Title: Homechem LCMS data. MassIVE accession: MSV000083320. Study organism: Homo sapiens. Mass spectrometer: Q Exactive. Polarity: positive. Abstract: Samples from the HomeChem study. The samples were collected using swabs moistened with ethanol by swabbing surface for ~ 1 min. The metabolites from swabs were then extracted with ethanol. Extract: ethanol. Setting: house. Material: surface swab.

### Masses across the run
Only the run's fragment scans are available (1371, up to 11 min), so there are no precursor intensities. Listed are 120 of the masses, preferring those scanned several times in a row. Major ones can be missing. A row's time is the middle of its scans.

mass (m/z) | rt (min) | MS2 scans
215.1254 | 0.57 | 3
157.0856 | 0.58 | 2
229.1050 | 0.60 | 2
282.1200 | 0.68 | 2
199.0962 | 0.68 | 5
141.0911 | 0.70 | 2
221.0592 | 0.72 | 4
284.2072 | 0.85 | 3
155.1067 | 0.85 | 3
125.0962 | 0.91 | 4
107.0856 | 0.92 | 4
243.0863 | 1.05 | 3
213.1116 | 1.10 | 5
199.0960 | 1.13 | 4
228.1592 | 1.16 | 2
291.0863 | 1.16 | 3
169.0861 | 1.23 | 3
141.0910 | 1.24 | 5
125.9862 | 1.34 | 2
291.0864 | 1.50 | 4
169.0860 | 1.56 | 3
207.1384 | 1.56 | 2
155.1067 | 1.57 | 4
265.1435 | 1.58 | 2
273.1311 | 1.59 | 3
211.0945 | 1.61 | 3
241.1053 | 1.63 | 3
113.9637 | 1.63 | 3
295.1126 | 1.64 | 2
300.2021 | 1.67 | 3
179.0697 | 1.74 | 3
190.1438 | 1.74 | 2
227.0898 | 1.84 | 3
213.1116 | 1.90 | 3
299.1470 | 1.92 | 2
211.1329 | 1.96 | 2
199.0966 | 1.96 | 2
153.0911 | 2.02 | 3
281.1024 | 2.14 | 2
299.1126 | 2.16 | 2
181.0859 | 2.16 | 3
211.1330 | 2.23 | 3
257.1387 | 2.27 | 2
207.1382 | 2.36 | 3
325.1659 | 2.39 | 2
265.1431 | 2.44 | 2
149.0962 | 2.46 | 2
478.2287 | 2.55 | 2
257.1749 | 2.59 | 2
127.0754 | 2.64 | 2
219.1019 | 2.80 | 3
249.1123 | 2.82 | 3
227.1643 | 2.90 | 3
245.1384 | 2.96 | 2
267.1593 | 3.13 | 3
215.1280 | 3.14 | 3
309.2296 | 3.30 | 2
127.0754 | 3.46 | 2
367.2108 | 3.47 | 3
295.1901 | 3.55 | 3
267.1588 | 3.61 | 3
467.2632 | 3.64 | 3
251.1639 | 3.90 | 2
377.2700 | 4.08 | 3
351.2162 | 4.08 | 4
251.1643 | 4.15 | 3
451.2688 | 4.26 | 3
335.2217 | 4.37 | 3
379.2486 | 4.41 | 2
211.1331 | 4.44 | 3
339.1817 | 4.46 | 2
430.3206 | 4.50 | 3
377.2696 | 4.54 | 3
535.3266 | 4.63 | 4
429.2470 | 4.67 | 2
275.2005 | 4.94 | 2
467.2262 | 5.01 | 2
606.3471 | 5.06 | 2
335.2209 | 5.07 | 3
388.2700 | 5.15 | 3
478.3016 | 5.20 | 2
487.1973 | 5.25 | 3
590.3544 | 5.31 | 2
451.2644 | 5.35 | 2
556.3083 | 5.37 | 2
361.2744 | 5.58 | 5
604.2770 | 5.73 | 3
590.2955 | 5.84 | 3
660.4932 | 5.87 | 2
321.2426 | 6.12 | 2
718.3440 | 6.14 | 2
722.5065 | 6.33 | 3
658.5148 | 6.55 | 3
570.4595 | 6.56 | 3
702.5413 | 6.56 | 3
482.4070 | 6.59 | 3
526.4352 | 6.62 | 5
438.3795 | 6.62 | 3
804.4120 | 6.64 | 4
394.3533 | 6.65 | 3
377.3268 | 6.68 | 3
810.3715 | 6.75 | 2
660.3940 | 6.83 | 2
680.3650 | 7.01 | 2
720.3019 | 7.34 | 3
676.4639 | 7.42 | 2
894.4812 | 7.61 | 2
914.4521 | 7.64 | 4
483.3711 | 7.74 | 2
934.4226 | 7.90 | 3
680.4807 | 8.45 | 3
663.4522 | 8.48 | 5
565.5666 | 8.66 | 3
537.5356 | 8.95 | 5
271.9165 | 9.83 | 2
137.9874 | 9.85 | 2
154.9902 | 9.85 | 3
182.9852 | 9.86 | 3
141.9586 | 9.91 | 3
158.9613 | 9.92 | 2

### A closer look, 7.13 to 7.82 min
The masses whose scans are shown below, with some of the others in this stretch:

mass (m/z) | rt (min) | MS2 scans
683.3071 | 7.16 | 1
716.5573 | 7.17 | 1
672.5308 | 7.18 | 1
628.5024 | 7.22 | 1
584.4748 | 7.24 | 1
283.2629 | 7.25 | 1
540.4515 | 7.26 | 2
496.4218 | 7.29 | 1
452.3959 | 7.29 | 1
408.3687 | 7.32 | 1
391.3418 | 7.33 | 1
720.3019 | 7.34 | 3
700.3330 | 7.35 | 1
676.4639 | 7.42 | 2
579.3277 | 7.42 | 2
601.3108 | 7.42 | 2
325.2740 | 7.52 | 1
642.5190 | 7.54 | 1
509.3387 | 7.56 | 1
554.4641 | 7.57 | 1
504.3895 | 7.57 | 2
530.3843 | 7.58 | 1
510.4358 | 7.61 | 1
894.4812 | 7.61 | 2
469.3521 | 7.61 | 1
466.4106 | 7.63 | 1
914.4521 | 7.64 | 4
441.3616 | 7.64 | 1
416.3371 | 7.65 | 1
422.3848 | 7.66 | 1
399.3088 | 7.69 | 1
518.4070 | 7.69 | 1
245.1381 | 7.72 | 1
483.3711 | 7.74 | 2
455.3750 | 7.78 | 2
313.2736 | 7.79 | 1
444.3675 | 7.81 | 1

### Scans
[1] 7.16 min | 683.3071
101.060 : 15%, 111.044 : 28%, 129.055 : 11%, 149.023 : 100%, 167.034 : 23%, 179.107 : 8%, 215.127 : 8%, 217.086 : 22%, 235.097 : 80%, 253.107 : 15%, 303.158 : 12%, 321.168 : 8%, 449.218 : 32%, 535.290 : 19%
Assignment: Ion formula probably C37H47O12+. Another ion of the same compound would help confirm this. (p = 0.57)

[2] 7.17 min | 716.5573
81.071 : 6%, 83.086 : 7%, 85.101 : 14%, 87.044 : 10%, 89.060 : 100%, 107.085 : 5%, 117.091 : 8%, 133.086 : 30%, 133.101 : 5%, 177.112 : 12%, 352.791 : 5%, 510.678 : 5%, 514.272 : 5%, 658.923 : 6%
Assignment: Fragments with one fitting formula: 133.086 C6H13O3+, 89.060 C4H9O2+, 87.044 C4H7O2+, 85.101 C6H13+, 83.086 C6H11+. Possible markers: 133.086 (polyethylene glycol unit), 89.060 (polyethylene glycol unit).

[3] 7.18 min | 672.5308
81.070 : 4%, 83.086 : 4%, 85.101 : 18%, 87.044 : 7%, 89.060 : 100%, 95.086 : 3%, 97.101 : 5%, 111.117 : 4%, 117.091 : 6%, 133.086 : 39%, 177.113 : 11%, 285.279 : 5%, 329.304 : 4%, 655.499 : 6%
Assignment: Fragments with one fitting formula: 133.086 C6H13O3+, 117.091 C6H13O2+, 89.060 C4H9O2+, 87.044 C4H7O2+, 85.101 C6H13+. Possible markers: 133.086 (polyethylene glycol unit), 89.060 (polyethylene glycol unit).

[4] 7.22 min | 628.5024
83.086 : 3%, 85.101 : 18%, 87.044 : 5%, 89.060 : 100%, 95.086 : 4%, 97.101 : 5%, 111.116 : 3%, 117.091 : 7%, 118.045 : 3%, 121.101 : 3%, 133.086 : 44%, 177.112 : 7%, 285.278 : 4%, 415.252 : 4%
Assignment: Fragment formulas: 133.086 C6H13O3+, 89.060 C4H9O2+, 85.101 C6H13+. [M+NH4]+ of C32H66O10; a weak lead is CCCCCCCCCCCCCCOCCOCCOCCOCCOCCOCCOCCOCCOCCO or something close to it. (p = 0.64) Likely class: Organooxygen compounds.

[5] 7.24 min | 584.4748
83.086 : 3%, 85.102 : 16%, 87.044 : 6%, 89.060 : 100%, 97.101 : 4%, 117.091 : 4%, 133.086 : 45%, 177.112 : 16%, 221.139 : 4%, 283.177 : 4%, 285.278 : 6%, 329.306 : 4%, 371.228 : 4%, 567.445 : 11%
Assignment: Fragments: 177.112 C8H17O4+, 133.086 C6H13O3+, 89.060 C4H9O2+, 85.102 C6H13+. [M+NH4]+ of C30H62O9; a weak lead is CCCCCCCCCCCCCCOCCOCCOCCOCCOCCOCCOCCOCCO or something close to it. (p = 0.65) Likely class: Organooxygen compounds.

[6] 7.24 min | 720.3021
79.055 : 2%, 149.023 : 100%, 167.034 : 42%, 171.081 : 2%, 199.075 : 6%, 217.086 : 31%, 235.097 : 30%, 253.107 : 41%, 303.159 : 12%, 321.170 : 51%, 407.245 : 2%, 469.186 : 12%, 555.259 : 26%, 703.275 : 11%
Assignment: Peaks explained: 321.170 C18H25O5+, 253.107 C13H17O5+, 235.097 C13H15O4+, 217.086 C13H13O3+, 167.034 C8H7O4+, 149.023 C8H5O3+. Ion formula probably C39H46NO12+. (p = 0.57)

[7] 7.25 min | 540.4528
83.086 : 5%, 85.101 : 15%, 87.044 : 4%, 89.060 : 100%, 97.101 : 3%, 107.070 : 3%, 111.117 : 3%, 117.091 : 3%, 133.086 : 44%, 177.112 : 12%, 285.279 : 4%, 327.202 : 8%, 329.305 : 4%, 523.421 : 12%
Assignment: Fragments with one fitting formula: 133.086 C6H13O3+, 89.060 C4H9O2+, 85.101 C6H13+. Possible markers: 133.086 (polyethylene glycol unit), 89.060 (polyethylene glycol unit).

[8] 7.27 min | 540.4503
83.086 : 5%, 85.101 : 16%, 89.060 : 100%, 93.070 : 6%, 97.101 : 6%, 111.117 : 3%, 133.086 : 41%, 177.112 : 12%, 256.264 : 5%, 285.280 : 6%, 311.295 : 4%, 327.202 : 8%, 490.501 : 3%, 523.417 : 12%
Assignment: Peaks explained: 327.202 C14H31O8+, 97.101 C7H13+, 93.070 C7H9+, 85.101 C6H13+. [M+NH4]+ of C28H58O8; a weak lead is CCCCCCCCCCCCCCOCCOCCOCCOCCOCCOCCOCCO or something close to it. (p = 0.50) Likely class: Organooxygen compounds.

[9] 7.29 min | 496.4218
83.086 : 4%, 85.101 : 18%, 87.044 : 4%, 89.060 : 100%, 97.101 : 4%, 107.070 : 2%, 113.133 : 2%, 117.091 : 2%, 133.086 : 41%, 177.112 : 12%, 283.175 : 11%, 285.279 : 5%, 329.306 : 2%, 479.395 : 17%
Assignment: Assigned ions: 479.395 C26H55O7+, 283.175 C12H27O7+, 85.101 C6H13+, 83.086 C6H11+. [M+NH4]+ of C26H54O7; a weak lead is 3,6,9,12,15,18-Hexaoxadotriacontan-1-ol, CCCCCCCCCCCCCCOCCOCCOCCOCCOCCOCCO or something close to it. (p = 0.59) Likely class: Organooxygen compounds.

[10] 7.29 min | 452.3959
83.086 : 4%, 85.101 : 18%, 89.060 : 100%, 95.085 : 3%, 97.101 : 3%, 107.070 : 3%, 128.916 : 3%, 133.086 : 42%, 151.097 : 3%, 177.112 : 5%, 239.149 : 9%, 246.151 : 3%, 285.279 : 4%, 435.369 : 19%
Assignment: Fragment formulas: 435.369 C24H51O6+, 239.149 C10H23O6+, 85.101 C6H13+, 83.086 C6H11+. [M+NH4]+ of C24H50O6; a weak lead is CCCCCCCCCCCCCCOCCOCCOCCOCCOCCO or something close to it. (p = 0.53) Likely class: Organooxygen compounds.

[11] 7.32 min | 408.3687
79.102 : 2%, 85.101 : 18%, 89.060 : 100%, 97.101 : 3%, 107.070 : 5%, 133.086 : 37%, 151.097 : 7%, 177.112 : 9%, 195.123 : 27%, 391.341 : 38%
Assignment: Assigned product ions: 391.341 C22H47O5+, 195.123 C8H19O5+. [M+NH4]+ of C22H46O5; a weak lead is 2-[2-[2-(2-tetradecoxyethoxy)ethoxy]ethoxy]ethanol, CCCCCCCCCCCCCCOCCOCCOCCOCCO or something close to it. (p = 0.68) Likely class: Organooxygen compounds.

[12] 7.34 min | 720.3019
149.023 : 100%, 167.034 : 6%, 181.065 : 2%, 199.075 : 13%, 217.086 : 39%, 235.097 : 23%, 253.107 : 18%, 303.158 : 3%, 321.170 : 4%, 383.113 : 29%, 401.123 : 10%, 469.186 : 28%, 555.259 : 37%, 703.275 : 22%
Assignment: Ion formula probably C39H46NO12+. (p = 0.69)

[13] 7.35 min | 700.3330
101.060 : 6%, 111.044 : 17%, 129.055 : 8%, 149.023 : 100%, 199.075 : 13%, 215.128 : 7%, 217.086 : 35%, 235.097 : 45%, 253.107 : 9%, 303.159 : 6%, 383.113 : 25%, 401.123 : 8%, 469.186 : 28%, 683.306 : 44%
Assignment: Fragments: 683.306 C37H47O12+, 469.186 C26H29O8+, 383.113 C21H19O7+, 235.097 C13H15O4+, 217.086 C13H13O3+, 149.023 C8H5O3+. Likely formula C37H46O12 ([M+NH4]+, ion C37H50NO12+). (p = 0.90)

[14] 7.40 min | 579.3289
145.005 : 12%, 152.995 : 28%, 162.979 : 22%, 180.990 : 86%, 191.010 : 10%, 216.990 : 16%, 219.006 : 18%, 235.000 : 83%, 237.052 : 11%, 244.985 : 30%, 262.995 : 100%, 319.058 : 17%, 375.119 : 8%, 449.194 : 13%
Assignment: Fragment formulas: 262.995 C8H8O8P+, 235.000 C7H8O7P+, 180.990 C4H6O6P+. Ion formula probably C28H52O10P+. (p = 0.67)

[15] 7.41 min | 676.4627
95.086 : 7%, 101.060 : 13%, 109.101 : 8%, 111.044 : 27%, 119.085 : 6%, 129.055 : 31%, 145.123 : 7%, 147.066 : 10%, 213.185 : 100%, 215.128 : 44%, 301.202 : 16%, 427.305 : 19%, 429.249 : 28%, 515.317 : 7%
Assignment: Ion formula probably C33H67NNaO11+. Another ion of the same compound would help confirm this. (p = 0.66)

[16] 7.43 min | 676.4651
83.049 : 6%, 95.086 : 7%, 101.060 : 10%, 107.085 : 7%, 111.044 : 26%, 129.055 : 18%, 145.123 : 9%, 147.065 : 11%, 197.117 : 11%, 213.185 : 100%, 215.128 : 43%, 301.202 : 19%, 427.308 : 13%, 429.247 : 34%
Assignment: Candidate ion formulas, none certain: C35H66NO11+ 0.31. Fragments with one fitting formula: 129.055 C6H9O3+, 111.044 C6H7O2+, 107.085 C8H11+, 101.060 C5H9O2+, 95.086 C7H11+.

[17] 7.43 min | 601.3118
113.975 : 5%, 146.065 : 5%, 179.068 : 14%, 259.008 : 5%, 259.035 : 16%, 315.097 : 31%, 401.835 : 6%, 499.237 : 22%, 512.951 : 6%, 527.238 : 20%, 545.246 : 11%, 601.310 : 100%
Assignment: Likely formula C28H51O10P ([M+Na]+, ion C28H51NaO10P+). This scan alone may not settle the call. (p = 0.78)

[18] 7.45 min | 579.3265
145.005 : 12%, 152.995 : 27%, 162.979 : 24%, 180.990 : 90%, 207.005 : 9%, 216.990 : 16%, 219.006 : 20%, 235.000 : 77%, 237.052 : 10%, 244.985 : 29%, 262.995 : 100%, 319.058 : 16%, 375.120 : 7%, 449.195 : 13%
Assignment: Elutes with scan 17, and together they fit one molecule, C28H51O10P, as [M+Na]+ there and [M+H]+ here. The ion is then C28H52O10P+.
Chance of each structure for C28H51O10P [M+H]+: CCCCOC(=O)CC(C(=O)OCCCC)P(=O)(OCCCC)C(CC(=O)OCCCC)C(=O)OCCCC (in silico): 0.18; other: 0.82

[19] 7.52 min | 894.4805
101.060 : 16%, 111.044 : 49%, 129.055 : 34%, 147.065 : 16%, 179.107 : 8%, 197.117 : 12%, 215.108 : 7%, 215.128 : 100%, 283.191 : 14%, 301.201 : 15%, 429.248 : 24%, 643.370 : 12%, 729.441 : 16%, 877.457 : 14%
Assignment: Fragments with one fitting formula: 129.055 C6H9O3+, 111.044 C6H7O2+, 101.060 C5H9O2+.

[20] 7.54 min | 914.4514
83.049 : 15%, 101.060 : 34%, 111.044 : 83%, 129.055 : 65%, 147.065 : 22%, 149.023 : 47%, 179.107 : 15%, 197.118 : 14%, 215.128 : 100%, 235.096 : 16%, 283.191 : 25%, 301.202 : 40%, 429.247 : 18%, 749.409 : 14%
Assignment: Fragments with one fitting formula: 147.065 C6H11O4+, 129.055 C6H9O3+, 111.044 C6H7O2+, 101.060 C5H9O2+, 83.049 C5H7O+.

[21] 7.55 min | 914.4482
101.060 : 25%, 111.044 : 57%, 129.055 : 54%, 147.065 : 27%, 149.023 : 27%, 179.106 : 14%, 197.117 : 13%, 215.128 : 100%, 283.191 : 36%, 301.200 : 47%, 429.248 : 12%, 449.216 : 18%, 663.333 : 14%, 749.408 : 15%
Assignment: Fragments with one fitting formula: 129.055 C6H9O3+, 111.044 C6H7O2+, 101.060 C5H9O2+.

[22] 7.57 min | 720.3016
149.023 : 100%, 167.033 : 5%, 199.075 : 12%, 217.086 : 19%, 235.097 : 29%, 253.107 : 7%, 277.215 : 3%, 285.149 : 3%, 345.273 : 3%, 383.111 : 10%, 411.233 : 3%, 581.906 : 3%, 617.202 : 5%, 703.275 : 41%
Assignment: Assigned product ions: 703.275 C39H43O12+, 383.111 C21H19O7+, 235.097 C13H15O4+, 217.086 C13H13O3+, 199.075 C13H11O2+, 149.023 C8H5O3+. Ion formula probably C39H46NO12+. (p = 0.69)

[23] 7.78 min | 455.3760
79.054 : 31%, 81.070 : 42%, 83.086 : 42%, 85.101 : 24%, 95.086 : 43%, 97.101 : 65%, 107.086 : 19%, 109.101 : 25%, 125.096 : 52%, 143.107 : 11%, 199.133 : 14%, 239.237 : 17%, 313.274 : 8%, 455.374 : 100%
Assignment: Fragments with one fitting formula: 125.096 C8H13O+, 97.101 C7H13+, 95.086 C7H11+, 83.086 C6H11+, 81.070 C6H9+.

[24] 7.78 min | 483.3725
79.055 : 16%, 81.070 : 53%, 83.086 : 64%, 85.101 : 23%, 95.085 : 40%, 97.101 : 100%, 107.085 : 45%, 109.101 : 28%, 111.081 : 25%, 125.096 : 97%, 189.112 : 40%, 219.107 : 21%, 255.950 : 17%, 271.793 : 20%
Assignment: Fragments with one fitting formula: 125.096 C8H13O+, 107.085 C8H11+, 97.101 C7H13+, 83.086 C6H11+, 81.070 C6H9+.

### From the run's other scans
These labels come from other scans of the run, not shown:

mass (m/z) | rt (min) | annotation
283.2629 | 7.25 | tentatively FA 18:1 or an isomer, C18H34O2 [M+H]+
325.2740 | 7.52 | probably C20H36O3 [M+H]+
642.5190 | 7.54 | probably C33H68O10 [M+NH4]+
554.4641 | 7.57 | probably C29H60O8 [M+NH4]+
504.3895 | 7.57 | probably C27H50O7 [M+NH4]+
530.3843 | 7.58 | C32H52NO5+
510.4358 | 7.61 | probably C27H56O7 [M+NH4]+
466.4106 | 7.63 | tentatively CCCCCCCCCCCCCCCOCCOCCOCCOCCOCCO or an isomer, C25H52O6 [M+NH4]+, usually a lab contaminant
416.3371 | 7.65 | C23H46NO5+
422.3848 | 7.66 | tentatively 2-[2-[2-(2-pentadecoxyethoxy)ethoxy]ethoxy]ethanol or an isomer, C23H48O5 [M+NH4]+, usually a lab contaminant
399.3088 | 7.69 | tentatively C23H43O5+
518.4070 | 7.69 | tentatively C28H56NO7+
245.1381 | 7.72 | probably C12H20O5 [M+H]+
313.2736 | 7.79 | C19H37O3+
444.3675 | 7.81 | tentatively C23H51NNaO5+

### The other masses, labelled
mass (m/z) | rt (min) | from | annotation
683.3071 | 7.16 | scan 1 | tentatively C37H47O12+
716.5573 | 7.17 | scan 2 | not assigned
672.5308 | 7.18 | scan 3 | not assigned
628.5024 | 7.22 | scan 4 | tentatively CCCCCCCCCCCCCCOCCOCCOCCOCCOCCOCCOCCOCCOCCO or an isomer, C32H66O10 [M+NH4]+, usually a lab contaminant
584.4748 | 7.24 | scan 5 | tentatively CCCCCCCCCCCCCCOCCOCCOCCOCCOCCOCCOCCOCCO or an isomer, C30H62O9 [M+NH4]+, usually a lab contaminant
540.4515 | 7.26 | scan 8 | tentatively CCCCCCCCCCCCCCOCCOCCOCCOCCOCCOCCOCCO or an isomer, C28H58O8 [M+NH4]+, usually a lab contaminant
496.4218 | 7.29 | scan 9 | tentatively 3,6,9,12,15,18-Hexaoxadotriacontan-1-ol or an isomer, C26H54O7 [M+NH4]+, usually a lab contaminant
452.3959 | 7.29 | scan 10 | tentatively CCCCCCCCCCCCCCOCCOCCOCCOCCOCCO or an isomer, C24H50O6 [M+NH4]+, usually a lab contaminant
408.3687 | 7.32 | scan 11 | tentatively 2-[2-[2-(2-tetradecoxyethoxy)ethoxy]ethoxy]ethanol or an isomer, C22H46O5 [M+NH4]+, usually a lab contaminant
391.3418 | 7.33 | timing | probably [M+H]+ of the molecule that gives 408.3687 (C22H46O5), usually a lab contaminant
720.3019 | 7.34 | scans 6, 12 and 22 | tentatively C39H46NO12+
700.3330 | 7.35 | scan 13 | probably C37H46O12 [M+NH4]+
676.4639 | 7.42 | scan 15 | tentatively C33H67NNaO11+
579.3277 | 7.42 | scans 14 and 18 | probably C28H51O10P [M+H]+
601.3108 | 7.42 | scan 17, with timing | probably [M+Na]+ of the molecule that gives 579.3277 (C28H51O10P)
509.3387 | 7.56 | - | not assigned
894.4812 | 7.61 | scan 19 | not assigned
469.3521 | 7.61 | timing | probably [M+H-H2O]+ of the molecule that gives 504.3895 (C27H50O7)
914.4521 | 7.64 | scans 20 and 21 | not assigned
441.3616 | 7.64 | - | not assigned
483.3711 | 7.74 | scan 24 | not assigned
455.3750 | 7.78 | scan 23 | not assigned

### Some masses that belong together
- At 7.32 min, 2 masses probably come from one molecule, tentatively 2-[2-[2-(2-tetradecoxyethoxy)ethoxy]ethoxy]ethanol or an isomer (C22H46O5), usually a lab contaminant: 408.3687 [M+NH4]+ and 391.3418 [M+H]+.
- At 7.42 min, 2 masses probably come from one molecule, C28H51O10P: 579.3277 [M+H]+ and 601.3108 [M+Na]+.
- At 7.57 min, 2 masses probably come from one molecule, C27H50O7: 504.3895 [M+NH4]+ and 469.3521 [M+H-H2O]+.